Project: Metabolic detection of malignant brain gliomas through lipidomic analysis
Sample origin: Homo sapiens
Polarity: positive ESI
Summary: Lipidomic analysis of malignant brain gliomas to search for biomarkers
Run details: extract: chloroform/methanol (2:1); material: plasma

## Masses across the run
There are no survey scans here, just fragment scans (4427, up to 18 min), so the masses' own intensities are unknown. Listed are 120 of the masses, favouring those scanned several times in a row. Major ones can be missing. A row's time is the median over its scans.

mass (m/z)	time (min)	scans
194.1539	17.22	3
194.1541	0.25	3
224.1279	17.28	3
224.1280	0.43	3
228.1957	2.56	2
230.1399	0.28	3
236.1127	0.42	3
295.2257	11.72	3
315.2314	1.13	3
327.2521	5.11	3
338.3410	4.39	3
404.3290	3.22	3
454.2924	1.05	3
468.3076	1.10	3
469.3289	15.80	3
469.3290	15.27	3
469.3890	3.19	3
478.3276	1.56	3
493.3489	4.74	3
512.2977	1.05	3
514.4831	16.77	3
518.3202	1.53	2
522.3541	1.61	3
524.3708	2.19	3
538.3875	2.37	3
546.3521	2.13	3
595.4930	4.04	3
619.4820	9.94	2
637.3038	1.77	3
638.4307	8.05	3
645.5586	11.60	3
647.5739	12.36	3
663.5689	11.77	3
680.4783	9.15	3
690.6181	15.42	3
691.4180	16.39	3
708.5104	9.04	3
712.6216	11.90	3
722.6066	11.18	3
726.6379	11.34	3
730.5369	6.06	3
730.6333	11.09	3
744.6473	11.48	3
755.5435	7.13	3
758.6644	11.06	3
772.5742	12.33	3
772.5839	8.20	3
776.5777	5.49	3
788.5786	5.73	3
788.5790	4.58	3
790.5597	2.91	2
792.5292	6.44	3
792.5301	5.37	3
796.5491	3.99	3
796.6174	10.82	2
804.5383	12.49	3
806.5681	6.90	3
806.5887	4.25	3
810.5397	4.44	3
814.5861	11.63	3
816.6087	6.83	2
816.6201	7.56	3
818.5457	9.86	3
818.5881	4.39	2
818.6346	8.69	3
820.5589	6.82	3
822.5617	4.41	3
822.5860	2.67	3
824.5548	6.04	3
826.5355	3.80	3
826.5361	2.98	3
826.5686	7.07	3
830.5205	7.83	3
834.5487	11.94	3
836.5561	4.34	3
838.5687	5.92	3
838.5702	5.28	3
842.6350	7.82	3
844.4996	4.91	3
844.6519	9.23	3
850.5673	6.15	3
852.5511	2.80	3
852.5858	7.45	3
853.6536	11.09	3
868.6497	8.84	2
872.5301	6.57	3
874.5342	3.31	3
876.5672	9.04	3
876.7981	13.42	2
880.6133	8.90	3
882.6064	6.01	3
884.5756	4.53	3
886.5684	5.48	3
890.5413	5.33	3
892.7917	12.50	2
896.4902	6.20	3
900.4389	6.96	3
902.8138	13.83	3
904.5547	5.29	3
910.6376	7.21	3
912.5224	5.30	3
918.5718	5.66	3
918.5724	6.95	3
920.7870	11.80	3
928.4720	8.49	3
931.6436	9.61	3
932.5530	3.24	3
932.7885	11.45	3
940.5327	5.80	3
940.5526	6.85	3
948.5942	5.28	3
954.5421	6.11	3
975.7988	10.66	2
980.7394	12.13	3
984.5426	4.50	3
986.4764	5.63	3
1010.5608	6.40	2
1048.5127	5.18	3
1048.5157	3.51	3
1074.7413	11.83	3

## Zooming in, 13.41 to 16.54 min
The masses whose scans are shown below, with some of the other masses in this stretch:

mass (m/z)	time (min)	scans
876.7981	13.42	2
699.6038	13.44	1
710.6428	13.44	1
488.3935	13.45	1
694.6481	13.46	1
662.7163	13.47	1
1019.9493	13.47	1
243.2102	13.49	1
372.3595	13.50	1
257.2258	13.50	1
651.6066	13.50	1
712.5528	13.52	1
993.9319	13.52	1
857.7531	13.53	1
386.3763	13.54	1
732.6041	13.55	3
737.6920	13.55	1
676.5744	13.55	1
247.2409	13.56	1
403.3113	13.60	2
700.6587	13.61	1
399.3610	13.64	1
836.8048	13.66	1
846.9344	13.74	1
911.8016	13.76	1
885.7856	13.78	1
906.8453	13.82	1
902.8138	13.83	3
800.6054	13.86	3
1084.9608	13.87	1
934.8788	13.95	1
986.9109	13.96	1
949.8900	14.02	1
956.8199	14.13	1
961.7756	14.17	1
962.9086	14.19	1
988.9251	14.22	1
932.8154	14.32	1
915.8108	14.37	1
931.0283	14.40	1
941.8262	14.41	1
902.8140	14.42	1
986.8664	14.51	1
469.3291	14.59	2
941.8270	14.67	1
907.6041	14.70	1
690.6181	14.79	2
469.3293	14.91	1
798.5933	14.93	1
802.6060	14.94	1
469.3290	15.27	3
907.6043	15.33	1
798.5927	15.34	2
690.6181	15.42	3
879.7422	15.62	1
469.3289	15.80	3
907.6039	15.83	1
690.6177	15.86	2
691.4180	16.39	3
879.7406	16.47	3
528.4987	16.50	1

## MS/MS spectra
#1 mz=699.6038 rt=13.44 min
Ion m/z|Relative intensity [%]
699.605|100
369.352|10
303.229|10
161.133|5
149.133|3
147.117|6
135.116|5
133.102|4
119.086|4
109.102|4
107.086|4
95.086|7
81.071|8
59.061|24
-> The ion is C47H80NaO2+. Confidence 0.92. Class: Steroids and steroid derivatives.
Peaks: 81.071 = C6H9+; 95.086 = C7H11+; 107.086 = C8H11+; 109.102 = C8H13+; 119.086 = C9H11+; 133.102 = C10H13+; 135.116 = C10H15+; 147.117 = C11H15+; 149.133 = C11H17+; 161.133 = C12H17+; 303.229 = C18H32NaO2+; 699.605 = precursor

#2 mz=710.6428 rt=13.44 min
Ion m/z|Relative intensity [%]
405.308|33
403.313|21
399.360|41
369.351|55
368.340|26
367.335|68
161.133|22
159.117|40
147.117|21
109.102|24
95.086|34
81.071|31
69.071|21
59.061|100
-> The ion is C47H84NO3+. Confidence 0.96.
Peaks: 69.071 = C5H9+; 81.071 = C6H9+; 95.086 = C7H11+; 109.102 = C8H13+; 147.117 = C11H15+; 159.117 = C12H15+; 161.133 = C12H17+; 367.335 = C27H43+; 369.351 = C27H45+

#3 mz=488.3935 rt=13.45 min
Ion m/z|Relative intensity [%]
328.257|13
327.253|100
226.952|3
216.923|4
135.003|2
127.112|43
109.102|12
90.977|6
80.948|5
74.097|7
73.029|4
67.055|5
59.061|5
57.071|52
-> Tentative composition C27H54NO6+.
Peaks: 57.071 = C4H9+; 67.055 = C5H7+; 109.102 = C8H13+; 127.112 = C8H15O+; 327.253 = C19H35O4+

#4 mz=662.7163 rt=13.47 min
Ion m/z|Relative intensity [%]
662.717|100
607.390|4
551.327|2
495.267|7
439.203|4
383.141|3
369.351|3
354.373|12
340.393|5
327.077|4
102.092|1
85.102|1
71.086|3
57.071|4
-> Ion C45H92NO+, likely [M+H]+ of C45H91NO; structure open. Confidence 0.81.
Peaks: 57.071 = C4H9+; 71.086 = C5H11+; 85.102 = C6H13+; 102.092 = C5H12NO+; 340.393 = C23H50N+; 354.373 = C23H48NO+; 662.717 = precursor
Structure candidates for C45H91NO [M+H]+, most likely first: 0.17 CCCCCCCCCCCCCCCCCCCCCCN(C)C(=O)CCCCCCCCCCCCCCCCCCCCC (in silico); 0.83 other

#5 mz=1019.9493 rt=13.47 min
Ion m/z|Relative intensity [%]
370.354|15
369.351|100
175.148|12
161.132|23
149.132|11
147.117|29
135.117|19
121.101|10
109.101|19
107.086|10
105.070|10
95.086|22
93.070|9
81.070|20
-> Small ions: 149.132 C11H17+, 147.117 C11H15+, 135.117 C10H15+, 121.101 C9H13+, 109.101 C8H13+, 107.086 C8H11+, 105.070 C8H9+, 95.086 C7H11+, 93.070 C7H9+, 81.070 C6H9+. Formula: undetermined. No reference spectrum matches.

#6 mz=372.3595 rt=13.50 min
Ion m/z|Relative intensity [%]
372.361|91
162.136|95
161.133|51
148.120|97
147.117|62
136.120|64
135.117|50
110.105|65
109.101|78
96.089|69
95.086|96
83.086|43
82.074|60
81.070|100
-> Small ions: 161.133 C12H17+, 147.117 C11H15+, 135.117 C10H15+, 109.101 C8H13+, 95.086 C7H11+, 83.086 C6H11+, 81.070 C6H9+. Formula: undetermined. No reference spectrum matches.

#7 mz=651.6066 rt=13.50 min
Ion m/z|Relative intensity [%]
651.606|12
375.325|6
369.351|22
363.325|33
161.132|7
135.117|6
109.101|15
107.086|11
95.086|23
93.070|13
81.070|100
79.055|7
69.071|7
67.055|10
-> Tentatively the lipid CE 18:1 (C45H78O2, [M+H]+). Confidence 0.59.
Peaks: 67.055 = C5H7+; 69.071 = C5H9+; 79.055 = C6H7+; 81.070 = C6H9+; 93.070 = C7H9+; 95.086 = C7H11+; 107.086 = C8H11+; 109.101 = C8H13+; 135.117 = C10H15+; 161.132 = C12H17+; 363.325 = C24H43O2+; 369.351 = C27H45+; 375.325 = C25H43O2+; 651.606 = precursor

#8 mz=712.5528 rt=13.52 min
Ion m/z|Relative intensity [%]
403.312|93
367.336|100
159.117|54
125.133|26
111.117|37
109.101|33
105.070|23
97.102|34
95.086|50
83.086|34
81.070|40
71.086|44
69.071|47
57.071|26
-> Small ions: 125.133 C9H17+, 111.117 C8H15+, 109.101 C8H13+, 105.070 C8H9+, 97.102 C7H13+, 95.086 C7H11+, 83.086 C6H11+, 81.070 C6H9+, 71.086 C5H11+, 69.071 C5H9+, 57.071 C4H9+. Formula candidates: C44H74NO6+, score 0.29. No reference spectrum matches.

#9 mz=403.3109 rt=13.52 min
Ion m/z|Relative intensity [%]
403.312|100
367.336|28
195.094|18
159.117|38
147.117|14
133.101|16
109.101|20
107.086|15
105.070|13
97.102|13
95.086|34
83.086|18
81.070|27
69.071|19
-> Neutral losses: HCl to 367.336. Small ions: 159.117 C12H15+, 147.117 C11H15+, 133.101 C10H13+, 109.101 C8H13+, 107.086 C8H11+, 105.070 C8H9+, 97.102 C7H13+, 95.086 C7H11+, 83.086 C6H11+, 81.070 C6H9+, 69.071 C5H9+. Formula: undetermined. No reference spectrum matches.

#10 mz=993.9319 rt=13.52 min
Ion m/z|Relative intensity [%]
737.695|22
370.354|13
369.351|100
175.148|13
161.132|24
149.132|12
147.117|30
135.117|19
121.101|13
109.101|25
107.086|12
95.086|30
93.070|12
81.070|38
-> Small ions: 149.132 C11H17+, 147.117 C11H15+, 135.117 C10H15+, 121.101 C9H13+, 109.101 C8H13+, 107.086 C8H11+, 95.086 C7H11+, 93.070 C7H9+, 81.070 C6H9+. Formula: undetermined. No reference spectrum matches.

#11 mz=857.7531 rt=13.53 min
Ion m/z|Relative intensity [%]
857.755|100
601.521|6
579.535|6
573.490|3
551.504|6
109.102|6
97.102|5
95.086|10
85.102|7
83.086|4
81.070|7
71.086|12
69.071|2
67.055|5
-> Tentative composition C53H102NaO6+.
Peaks: 67.055 = C5H7+; 69.071 = C5H9+; 71.086 = C5H11+; 81.070 = C6H9+; 83.086 = C6H11+; 85.102 = C6H13+; 95.086 = C7H11+; 97.102 = C7H13+; 109.102 = C8H13+; 573.490 = C35H66NaO4+; 601.521 = C37H70NaO4+; 857.755 = precursor

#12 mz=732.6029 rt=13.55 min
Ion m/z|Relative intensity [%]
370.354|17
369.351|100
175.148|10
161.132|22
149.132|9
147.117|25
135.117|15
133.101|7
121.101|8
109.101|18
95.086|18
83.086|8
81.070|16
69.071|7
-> Tentative composition C47H83KNO2+. Another ion of the same compound would help confirm this. Confidence 0.89.
Peaks: 69.071 = C5H9+; 81.070 = C6H9+; 83.086 = C6H11+; 95.086 = C7H11+; 109.101 = C8H13+; 121.101 = C9H13+; 133.101 = C10H13+; 135.117 = C10H15+; 147.117 = C11H15+; 149.132 = C11H17+; 161.132 = C12H17+; 175.148 = C13H19+; 369.351 = C27H45+

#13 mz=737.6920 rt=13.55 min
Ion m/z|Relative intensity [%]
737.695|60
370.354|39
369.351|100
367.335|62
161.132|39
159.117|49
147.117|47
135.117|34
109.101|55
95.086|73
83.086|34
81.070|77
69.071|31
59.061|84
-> Tentative composition C49H89N2O2+. Another ion of the same compound would help confirm this. Confidence 0.83.
Peaks: 59.061 = C2H7N2+; 69.071 = C5H9+; 81.070 = C6H9+; 83.086 = C6H11+; 95.086 = C7H11+; 109.101 = C8H13+; 135.117 = C10H15+; 147.117 = C11H15+; 159.117 = C12H15+; 161.132 = C12H17+; 737.695 = precursor

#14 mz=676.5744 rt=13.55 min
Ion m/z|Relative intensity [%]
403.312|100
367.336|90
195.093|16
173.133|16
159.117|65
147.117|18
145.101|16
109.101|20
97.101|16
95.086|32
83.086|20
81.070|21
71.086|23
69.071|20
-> Small ions: 173.133 C13H17+, 159.117 C12H15+, 145.101 C11H13+, 109.101 C8H13+, 97.101 C7H13+, 95.086 C7H11+, 83.086 C6H11+, 81.070 C6H9+, 71.086 C5H11+, 69.071 C5H9+. Formula candidates: C37H79N3O5P+, score 0.13. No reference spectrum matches.

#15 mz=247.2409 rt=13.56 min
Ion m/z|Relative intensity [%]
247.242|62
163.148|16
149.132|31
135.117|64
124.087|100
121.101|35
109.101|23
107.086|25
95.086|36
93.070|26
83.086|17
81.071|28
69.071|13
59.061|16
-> The ion is C18H31+. Confidence 1.00.
Peaks: 69.071 = C5H9+; 81.071 = C6H9+; 83.086 = C6H11+; 93.070 = C7H9+; 95.086 = C7H11+; 107.086 = C8H11+; 109.101 = C8H13+; 121.101 = C9H13+; 135.117 = C10H15+; 149.132 = C11H17+; 163.148 = C12H19+; 247.242 = precursor

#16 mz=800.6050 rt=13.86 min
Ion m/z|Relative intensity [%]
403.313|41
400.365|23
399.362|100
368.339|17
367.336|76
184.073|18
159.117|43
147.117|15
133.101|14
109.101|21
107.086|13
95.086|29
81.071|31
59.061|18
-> Small ions: 159.117 C12H15+, 133.101 C10H13+, 109.101 C8H13+, 107.086 C8H11+, 95.086 C7H11+, 81.071 C6H9+, 59.061 C2H7N2+. Formula: undetermined. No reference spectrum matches.

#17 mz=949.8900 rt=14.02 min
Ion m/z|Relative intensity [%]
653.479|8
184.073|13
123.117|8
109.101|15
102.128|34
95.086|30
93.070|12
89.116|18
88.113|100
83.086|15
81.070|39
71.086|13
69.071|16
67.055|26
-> Tentative composition C60H118NO6+. Confidence 0.87. Class: Glycerolipids. The selected precursor is its M+1 isotope peak.

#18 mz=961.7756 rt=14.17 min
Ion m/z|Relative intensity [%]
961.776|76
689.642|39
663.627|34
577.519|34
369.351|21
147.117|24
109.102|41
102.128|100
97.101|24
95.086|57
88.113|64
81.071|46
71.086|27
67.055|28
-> Small ions: 147.117 C11H15+, 109.102 C8H13+, 102.128 C6H16N+, 97.101 C7H13+, 95.086 C7H11+, 88.113 C5H14N+, 81.071 C6H9+, 71.086 C5H11+, 67.055 C5H7+. Formula: undetermined. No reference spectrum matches.

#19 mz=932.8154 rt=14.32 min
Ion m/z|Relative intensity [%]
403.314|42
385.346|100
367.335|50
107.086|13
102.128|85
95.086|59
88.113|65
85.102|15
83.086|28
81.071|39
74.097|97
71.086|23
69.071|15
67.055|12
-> Small ions: 107.086 C8H11+, 102.128 C6H16N+, 95.086 C7H11+, 88.113 C5H14N+, 85.102 C6H13+, 83.086 C6H11+, 81.071 C6H9+, 74.097 C4H12N+, 71.086 C5H11+, 69.071 C5H9+, 67.055 C5H7+. Formula: undetermined. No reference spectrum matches.

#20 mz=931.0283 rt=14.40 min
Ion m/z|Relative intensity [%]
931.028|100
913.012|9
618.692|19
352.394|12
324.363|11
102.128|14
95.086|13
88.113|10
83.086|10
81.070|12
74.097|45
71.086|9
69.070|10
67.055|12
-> Small ions: 102.128 C6H16N+, 95.086 C7H11+, 88.113 C5H14N+, 83.086 C6H11+, 81.070 C6H9+, 74.097 C4H12N+, 71.086 C5H11+, 69.070 C5H9+, 67.055 C5H7+. Formula: undetermined. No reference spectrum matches.

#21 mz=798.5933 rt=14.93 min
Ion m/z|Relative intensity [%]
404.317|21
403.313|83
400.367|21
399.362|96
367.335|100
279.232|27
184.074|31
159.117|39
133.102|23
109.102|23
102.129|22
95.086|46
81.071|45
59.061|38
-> Small ions: 159.117 C12H15+, 133.102 C10H13+, 109.102 C8H13+, 102.129 C6H16N+, 95.086 C7H11+, 81.071 C6H9+, 59.061 C2H7N2+. Formula: undetermined. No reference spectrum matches.

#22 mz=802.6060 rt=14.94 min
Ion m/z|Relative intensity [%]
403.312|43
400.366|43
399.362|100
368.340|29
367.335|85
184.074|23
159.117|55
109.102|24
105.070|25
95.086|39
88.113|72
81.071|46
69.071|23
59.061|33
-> Small ions: 159.117 C12H15+, 109.102 C8H13+, 105.070 C8H9+, 95.086 C7H11+, 88.113 C5H14N+, 81.071 C6H9+, 69.071 C5H9+, 59.061 C2H7N2+. Formula: undetermined. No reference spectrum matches.

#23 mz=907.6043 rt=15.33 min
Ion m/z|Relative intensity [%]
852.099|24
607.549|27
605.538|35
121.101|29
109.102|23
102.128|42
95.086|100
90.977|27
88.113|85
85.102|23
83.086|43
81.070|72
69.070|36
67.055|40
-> Small ions: 109.102 C8H13+, 102.128 C6H16N+, 95.086 C7H11+, 88.113 C5H14N+, 85.102 C6H13+, 83.086 C6H11+, 81.070 C6H9+, 69.070 C5H9+, 67.055 C5H7+. Formula: undetermined. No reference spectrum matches.

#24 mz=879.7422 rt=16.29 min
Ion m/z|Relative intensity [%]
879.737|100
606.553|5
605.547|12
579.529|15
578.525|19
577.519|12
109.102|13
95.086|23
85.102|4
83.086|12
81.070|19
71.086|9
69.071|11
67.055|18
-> Tentative composition C55H100NaO6+.
Peaks: 67.055 = C5H7+; 69.071 = C5H9+; 71.086 = C5H11+; 81.070 = C6H9+; 83.086 = C6H11+; 85.102 = C6H13+; 95.086 = C7H11+; 109.102 = C8H13+; 605.547 = C37H74NaO4+; 879.737 = precursor

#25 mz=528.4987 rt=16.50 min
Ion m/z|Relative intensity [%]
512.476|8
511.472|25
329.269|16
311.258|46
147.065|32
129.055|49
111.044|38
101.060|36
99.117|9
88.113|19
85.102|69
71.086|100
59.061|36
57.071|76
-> Ion C32H66NO4+, likely [M+NH4]+ of C32H62O4; structure open. Confidence 0.89.
Peaks: 57.071 = C4H9+; 71.086 = C5H11+; 85.102 = C6H13+; 99.117 = C7H15+; 101.060 = C5H9O2+; 111.044 = C6H7O2+; 129.055 = C6H9O3+; 147.065 = C6H11O4+; 329.269 = C19H37O4+; 511.472 = C32H63O4+
Structure candidates for C32H62O4 [M+NH4]+, most likely first: 0.16 bis(11-methyldodecyl) hexanedioate, CC(C)CCCCCCCCCCOC(=O)CCCCC(=O)OCCCCCCCCCCC(C)C; 0.12 ditridecyl hexanedioate, CCCCCCCCCCCCCOC(=O)CCCCC(=O)OCCCCCCCCCCCCC; 0.72 other

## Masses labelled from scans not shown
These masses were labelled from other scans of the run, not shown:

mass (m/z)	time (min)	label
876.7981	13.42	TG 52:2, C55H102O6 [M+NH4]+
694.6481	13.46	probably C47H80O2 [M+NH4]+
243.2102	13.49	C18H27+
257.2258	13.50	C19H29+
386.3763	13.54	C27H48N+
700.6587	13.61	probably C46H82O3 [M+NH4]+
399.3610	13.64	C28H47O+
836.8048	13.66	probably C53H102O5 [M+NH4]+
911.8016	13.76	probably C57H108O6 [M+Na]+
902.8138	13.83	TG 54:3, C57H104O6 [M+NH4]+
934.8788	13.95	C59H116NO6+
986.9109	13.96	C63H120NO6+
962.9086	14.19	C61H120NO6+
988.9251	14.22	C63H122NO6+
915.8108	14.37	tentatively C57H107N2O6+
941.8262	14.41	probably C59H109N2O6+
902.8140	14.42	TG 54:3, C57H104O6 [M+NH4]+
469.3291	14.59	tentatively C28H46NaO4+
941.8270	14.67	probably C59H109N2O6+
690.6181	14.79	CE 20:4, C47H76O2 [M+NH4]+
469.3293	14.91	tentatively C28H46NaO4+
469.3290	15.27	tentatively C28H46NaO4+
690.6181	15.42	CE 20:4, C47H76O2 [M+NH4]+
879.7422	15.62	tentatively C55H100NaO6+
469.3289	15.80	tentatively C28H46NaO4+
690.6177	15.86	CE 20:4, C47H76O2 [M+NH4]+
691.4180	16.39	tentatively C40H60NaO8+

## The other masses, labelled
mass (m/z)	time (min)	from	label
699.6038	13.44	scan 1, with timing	probably [M+Na]+ of the molecule that gives 694.6481 (C47H80O2)
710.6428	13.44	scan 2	C47H84NO3+
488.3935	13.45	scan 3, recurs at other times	tentatively C27H54NO6+ (perhaps background, or a peak's tail)
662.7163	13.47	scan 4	probably C45H91NO [M+H]+
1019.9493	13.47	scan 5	unknown
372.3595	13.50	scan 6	unknown
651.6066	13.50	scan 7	tentatively CE 18:1, C45H78O2 [M+H]+
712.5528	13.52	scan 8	unknown
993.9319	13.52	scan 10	unknown
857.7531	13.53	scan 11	tentatively C53H102NaO6+
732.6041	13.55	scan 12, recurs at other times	tentatively C47H83KNO2+ (perhaps background, or a peak's tail)
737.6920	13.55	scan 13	tentatively C49H89N2O2+
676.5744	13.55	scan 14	unknown
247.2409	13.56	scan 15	C18H31+
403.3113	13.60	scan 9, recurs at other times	unknown (perhaps background, or a peak's tail)
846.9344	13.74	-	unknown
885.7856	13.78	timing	probably [M+H]+ of the molecule that gives 902.8138 (TG 54:3)
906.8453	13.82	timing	probably [M+NH4]+ of the molecule that gives 911.8016 (C57H108O6)
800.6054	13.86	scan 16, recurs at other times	unknown (perhaps background, or a peak's tail)
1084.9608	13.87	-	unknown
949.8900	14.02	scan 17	perhaps an isotope peak of C60H118NO6+
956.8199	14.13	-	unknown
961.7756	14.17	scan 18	unknown
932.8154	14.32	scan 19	unknown
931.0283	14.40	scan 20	unknown
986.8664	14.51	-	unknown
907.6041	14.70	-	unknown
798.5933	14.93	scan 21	unknown
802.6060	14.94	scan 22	unknown
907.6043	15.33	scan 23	unknown
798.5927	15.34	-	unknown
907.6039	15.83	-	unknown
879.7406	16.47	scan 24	tentatively C55H100NaO6+
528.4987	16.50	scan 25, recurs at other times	probably C32H62O4 [M+NH4]+ (perhaps background, or a peak's tail)

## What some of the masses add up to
- At 13.46 min, 2 masses probably come from one molecule, C47H80O2: 694.6481 [M+NH4]+ and 699.6038 [M+Na]+.
- At 13.76 min, 2 masses probably come from one molecule, C57H108O6: 911.8016 [M+Na]+ and 906.8453 [M+NH4]+.
- At 13.83 min, 2 masses probably come from one molecule, TG 54:3 (C57H104O6): 902.8138 [M+NH4]+ and 885.7856 [M+H]+.